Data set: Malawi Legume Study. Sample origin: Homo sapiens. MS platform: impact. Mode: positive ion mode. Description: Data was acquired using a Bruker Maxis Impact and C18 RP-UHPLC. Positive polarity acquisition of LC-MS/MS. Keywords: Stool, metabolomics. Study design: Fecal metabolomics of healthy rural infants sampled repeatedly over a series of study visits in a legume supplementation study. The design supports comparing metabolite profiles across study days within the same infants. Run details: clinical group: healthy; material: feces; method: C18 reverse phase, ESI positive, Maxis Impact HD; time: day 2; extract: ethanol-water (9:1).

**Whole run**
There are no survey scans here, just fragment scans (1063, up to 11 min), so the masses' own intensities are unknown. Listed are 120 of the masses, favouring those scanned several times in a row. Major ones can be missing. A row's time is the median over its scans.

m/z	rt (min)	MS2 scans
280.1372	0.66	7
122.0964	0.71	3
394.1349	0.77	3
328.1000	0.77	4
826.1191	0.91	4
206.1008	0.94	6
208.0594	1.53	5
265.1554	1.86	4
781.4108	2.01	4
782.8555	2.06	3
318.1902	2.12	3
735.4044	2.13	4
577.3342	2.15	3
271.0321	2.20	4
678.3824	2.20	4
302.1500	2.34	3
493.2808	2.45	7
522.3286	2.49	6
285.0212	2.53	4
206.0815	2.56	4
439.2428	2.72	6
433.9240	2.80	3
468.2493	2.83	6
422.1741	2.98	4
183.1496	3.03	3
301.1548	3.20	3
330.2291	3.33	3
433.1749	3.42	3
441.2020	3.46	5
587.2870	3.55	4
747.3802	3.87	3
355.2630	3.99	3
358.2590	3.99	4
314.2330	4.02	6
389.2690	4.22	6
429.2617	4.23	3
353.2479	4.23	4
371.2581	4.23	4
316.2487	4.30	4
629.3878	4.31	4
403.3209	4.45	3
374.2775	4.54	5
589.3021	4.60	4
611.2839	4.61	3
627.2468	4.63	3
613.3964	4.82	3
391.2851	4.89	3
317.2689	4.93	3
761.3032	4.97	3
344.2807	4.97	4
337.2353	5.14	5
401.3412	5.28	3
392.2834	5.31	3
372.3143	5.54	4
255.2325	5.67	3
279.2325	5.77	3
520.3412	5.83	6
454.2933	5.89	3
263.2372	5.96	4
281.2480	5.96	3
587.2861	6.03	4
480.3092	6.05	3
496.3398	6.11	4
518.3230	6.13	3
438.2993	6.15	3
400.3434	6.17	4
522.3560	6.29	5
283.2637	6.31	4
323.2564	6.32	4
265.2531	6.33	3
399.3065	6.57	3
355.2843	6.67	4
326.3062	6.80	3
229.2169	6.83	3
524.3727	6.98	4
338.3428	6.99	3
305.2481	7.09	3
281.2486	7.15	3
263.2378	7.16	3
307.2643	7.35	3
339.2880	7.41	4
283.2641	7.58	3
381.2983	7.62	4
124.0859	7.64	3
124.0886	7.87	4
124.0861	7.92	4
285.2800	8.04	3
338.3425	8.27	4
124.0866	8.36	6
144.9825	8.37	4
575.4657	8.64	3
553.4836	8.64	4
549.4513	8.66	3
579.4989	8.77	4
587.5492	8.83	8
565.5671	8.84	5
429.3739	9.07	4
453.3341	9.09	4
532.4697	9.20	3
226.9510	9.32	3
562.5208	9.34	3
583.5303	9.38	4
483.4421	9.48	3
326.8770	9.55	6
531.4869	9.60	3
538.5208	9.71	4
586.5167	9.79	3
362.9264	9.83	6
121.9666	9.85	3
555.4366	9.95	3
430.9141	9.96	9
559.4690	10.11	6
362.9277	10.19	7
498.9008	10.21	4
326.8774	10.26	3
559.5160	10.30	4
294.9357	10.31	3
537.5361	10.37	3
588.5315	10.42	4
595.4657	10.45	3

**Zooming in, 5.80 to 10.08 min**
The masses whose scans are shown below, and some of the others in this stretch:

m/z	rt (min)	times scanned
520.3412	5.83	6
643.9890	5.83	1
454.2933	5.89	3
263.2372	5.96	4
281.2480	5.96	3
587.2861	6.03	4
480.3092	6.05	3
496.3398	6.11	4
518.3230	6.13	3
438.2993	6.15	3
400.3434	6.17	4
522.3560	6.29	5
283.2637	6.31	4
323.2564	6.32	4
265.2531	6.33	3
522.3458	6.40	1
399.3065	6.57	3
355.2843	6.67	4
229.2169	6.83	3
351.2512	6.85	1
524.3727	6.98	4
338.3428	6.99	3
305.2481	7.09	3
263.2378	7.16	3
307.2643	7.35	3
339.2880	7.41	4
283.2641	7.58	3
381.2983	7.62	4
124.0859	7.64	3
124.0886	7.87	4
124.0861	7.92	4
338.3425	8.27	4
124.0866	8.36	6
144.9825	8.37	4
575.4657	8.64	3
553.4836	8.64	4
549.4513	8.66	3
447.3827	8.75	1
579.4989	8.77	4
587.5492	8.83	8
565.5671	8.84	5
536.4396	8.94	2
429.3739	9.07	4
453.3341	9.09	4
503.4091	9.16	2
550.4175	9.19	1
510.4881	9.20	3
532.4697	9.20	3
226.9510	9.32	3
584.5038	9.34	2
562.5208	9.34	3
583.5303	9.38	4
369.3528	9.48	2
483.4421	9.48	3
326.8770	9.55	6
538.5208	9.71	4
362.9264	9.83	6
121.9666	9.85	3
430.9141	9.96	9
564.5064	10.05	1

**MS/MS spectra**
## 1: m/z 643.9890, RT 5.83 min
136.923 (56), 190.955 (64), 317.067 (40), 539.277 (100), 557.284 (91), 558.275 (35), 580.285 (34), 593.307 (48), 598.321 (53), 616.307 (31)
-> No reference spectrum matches. Formula: undetermined.

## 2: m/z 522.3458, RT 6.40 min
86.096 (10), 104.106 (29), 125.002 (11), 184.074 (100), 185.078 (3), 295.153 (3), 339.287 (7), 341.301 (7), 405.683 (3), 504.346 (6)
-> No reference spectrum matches. Formula: undetermined. Small ions: 104.106 C5H14NO+, 86.096 C5H12N+. Often a marker: 104.106 (choline); isomers are possible.

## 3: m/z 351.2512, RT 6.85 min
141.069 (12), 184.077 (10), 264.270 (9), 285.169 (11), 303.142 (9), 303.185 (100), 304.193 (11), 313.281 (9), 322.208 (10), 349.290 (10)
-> Ion formula probably C19H36NaO4+. This ion alone may not settle the call. Some main peaks are unassigned, so the spectrum may be mixed.

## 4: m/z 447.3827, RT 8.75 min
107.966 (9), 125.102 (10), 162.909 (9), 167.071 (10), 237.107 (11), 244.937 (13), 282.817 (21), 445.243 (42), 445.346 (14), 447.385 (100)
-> Ion formula probably C29H51O3+. A better scan would help confirm this.

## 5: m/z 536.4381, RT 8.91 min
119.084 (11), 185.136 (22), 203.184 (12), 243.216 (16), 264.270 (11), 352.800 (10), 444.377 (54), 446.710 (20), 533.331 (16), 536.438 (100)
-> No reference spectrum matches. Formula: undetermined.

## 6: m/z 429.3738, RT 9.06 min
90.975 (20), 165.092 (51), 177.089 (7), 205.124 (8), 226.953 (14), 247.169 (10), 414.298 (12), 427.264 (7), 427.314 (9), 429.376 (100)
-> Composition C29H49O2+; not identified further.

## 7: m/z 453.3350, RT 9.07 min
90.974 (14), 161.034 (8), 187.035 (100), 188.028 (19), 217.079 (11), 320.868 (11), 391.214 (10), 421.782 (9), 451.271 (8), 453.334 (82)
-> Ion formula probably C30H45O3+. A better scan would help confirm this. Some main peaks are unassigned, so the spectrum may be mixed.

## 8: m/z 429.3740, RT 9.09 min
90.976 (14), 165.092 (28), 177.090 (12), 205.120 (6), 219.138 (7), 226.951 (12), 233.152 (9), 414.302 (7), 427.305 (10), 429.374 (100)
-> Composition C29H49O2+; not identified further.

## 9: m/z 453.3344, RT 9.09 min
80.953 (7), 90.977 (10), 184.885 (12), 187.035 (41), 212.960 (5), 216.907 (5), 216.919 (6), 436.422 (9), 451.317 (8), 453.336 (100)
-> Ion formula probably C30H45O3+. A better scan would help confirm this.

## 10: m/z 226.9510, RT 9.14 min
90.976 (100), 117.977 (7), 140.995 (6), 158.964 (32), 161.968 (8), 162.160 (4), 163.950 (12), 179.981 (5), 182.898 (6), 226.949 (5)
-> Likely salt cluster ion. A better scan would help confirm this. (p = 0.95)

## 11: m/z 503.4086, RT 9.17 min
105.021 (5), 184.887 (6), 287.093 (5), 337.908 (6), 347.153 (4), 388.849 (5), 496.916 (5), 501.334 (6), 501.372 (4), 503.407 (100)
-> Composition C30H56NaO4+; not identified further. This ion alone may not settle the call.

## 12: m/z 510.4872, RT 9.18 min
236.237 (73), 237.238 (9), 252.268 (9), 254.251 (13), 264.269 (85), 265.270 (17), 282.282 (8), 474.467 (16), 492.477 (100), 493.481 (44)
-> Level 3: Cer 32:1;O2 | C32H63NO3 | [M+H]+. Sum composition; the individual chains are not resolved.
Peaks:
236.237 C16H30N+
252.268 C17H34N+
264.269 C18H34N+
474.467 C32H60NO+
492.477 C32H62NO2+

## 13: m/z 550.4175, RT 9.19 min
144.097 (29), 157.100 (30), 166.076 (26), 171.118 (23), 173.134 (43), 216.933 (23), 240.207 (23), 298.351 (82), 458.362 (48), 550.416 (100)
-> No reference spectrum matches. Formula: undetermined. Small ions: 171.118 C13H15+.

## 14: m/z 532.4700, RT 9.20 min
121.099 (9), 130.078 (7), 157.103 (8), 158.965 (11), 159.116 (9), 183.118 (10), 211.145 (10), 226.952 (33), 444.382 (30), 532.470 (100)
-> Comes out with scan 12, and the two masses fit one molecule, C32H63NO3, as [M+H]+ there and [M+Na]+ here. So this ion is probably C32H63NNaO3+.

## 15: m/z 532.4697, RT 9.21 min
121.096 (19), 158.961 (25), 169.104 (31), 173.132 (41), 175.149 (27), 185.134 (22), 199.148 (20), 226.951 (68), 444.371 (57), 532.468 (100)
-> Appears at about the same time as scan 12, and together they fit one molecule, C32H63NO3, as [M+H]+ there and [M+Na]+ here. The ion is then C32H63NNaO3+.

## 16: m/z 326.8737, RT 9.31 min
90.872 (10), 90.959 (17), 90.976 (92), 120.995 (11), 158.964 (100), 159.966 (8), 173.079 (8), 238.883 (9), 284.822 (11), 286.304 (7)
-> Likely inorganic or metal-containing ion. (p = 0.80)

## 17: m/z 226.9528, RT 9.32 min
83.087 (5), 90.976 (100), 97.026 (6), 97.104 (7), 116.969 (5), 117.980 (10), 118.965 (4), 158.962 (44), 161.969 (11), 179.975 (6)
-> Likely salt cluster ion. (p = 0.80)

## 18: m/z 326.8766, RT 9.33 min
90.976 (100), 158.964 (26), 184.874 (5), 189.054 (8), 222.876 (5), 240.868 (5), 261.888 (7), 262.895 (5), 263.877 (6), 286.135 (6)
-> Reads as salt cluster ion (C2H4O4Cl2F3Na3K+). A better scan would help confirm this. (p = 0.93)

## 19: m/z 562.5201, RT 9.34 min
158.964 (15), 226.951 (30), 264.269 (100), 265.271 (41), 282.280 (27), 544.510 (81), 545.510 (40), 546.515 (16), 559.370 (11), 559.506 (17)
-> Level 3: Cer 18:1;O2/18:2 | C36H67NO3 | [M+H]+. Double-bond positions are not determined.
Peaks:
264.269 C18H34N+
282.280 C18H36NO+
544.510 C36H66NO2+

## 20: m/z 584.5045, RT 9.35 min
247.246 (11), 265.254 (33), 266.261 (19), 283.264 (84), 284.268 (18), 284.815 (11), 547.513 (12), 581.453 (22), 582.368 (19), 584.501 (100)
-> Appears at about the same time as scan 19, and the two masses fit one molecule, C36H67NO3, as [M+H]+ there and [M+Na]+ here. A weak lead: Cer 36:3;O2, C36H67NO3, [M+Na]+. This ion alone may not settle the call. (p = 0.64).
Peaks:
265.254 C18H33O+
283.264 C18H35O2+
584.501 C36H67NNaO3+ (precursor)

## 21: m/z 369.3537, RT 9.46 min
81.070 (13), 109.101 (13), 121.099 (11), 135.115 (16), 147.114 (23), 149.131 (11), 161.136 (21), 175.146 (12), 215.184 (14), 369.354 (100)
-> Ion formula probably C27H45+.

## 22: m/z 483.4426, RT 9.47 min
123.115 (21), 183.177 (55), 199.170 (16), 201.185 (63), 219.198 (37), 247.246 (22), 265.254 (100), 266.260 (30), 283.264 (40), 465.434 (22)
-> Composition C30H59O4+; not identified further. A better scan would help confirm this. (p = 0.95).
Peaks:
199.170 C12H23O2+
201.185 C12H25O2+
265.254 C18H33O+
283.264 C18H35O2+
Candidates for C30H58O4 [M+H]+, with the chance of each:
12-dodecanoyloxyoctadecanoic acid, CCCCCCCCCCCC(=O)OC(CCCCCC)CCCCCCCCCCC(=O)O, p=5%
13-dodecanoyloxyoctadecanoic acid, CCCCCCCCCCCC(=O)OC(CCCCC)CCCCCCCCCCCC(=O)O, p=4%
11-dodecanoyloxyoctadecanoic acid, CCCCCCCCCCCC(=O)OC(CCCCCCC)CCCCCCCCCC(=O)O, p=3%
10-dodecanoyloxyoctadecanoic acid, CCCCCCCCCCCC(=O)OC(CCCCCCCC)CCCCCCCCC(=O)O, p=3%
none of these, p=85%

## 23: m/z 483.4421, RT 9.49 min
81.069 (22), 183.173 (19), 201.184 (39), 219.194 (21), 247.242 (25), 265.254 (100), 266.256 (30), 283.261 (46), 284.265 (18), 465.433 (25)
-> [M+H]+ of C30H58O4; a weak lead is 12-dodecanoyloxyoctadecanoic acid, CCCCCCCCCCCC(=O)OC(CCCCCC)CCCCCCCCCCC(=O)O or something close to it. (p = 0.51). Class: Fatty Acyls.
Peaks:
81.069 C6H9+
183.173 C12H23O+
201.184 C12H25O2+
247.242 C18H31+
265.254 C18H33O+
283.261 C18H35O2+
465.433 C30H57O3+
Candidates for C30H58O4 [M+H]+, with the chance of each:
FAHFA 30:0, CCCCCCCCCCCC(=O)OC(CCCCCCCCC)CCCCCCCC(=O)O, p=10%
12-dodecanoyloxyoctadecanoic acid, CCCCCCCCCCCC(=O)OC(CCCCCC)CCCCCCCCCCC(=O)O, p=10%
10-dodecanoyloxyoctadecanoic acid, CCCCCCCCCCCC(=O)OC(CCCCCCCC)CCCCCCCCC(=O)O, p=4%
none of these, p=76%

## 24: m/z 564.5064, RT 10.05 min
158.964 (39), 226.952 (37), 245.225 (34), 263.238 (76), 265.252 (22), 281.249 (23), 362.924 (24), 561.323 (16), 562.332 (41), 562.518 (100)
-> Ion formula probably C36H67O4+. The selected precursor is its M+1 isotope peak.

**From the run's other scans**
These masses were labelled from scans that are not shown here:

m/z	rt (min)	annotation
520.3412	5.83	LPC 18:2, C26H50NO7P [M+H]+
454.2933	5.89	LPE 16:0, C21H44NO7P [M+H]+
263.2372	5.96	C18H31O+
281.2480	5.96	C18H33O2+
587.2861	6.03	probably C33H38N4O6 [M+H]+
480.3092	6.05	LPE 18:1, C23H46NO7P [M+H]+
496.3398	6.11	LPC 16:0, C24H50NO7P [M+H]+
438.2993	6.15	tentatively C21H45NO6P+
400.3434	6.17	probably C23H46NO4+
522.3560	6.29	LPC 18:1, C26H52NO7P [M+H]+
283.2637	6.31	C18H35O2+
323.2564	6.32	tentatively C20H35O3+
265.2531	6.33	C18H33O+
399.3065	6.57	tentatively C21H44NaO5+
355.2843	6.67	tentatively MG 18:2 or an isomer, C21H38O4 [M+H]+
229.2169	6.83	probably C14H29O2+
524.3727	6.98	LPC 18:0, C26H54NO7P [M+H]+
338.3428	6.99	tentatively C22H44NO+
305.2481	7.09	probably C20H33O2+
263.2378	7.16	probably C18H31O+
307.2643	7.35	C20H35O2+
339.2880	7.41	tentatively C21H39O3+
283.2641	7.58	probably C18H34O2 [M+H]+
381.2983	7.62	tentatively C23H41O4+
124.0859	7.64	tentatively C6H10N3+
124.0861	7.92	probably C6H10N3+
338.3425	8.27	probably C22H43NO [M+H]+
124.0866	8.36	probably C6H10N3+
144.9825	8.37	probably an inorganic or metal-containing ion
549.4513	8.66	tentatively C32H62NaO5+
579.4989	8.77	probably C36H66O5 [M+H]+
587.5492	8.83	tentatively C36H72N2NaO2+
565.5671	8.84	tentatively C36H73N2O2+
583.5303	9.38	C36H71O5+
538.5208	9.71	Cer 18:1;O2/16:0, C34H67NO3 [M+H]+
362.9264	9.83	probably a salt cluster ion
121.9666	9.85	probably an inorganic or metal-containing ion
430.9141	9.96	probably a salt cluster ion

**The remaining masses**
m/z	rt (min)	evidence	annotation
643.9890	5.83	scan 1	unknown
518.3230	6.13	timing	probably [M+Na]+ of the molecule that gives 496.3398 (LPC 16:0)
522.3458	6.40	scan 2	unknown
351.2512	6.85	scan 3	tentatively C19H36NaO4+ (the spectrum may be mixed)
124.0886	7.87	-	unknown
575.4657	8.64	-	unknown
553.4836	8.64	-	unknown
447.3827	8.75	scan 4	tentatively C29H51O3+
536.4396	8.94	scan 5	unknown
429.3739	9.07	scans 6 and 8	probably C29H49O2+
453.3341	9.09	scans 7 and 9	tentatively C30H45O3+ (the spectrum may be mixed)
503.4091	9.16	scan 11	probably C30H56NaO4+
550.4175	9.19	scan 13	unknown
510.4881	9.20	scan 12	Cer 32:1;O2, C32H63NO3 [M+H]+
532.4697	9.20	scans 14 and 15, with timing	probably [M+Na]+ of the molecule that gives 510.4881 (Cer 32:1;O2)
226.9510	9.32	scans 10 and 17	probably a salt cluster ion
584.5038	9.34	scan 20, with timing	probably [M+Na]+ of the molecule that gives 562.5208 (Cer 18:1;O2/18:2)
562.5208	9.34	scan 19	Cer 18:1;O2/18:2, C36H67NO3 [M+H]+
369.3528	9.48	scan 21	tentatively C27H45+
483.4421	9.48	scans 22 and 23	tentatively 12-dodecanoyloxyoctadecanoic acid or an isomer, C30H58O4 [M+H]+
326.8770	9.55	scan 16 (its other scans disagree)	probably an inorganic or metal-containing ion
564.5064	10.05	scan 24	perhaps an isotope peak of C36H67O4+

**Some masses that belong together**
- At 6.11 min, 2 masses probably come from one molecule, LPC 16:0 (C24H50NO7P): 496.3398 [M+H]+ and 518.3230 [M+Na]+.
- At 9.20 min, 2 masses probably come from one molecule, Cer 32:1;O2 (C32H63NO3): 510.4881 [M+H]+ and 532.4697 [M+Na]+.
- At 9.34 min, 2 masses probably come from one molecule, Cer 18:1;O2/18:2 (C36H67NO3): 562.5208 [M+H]+ and 584.5038 [M+Na]+.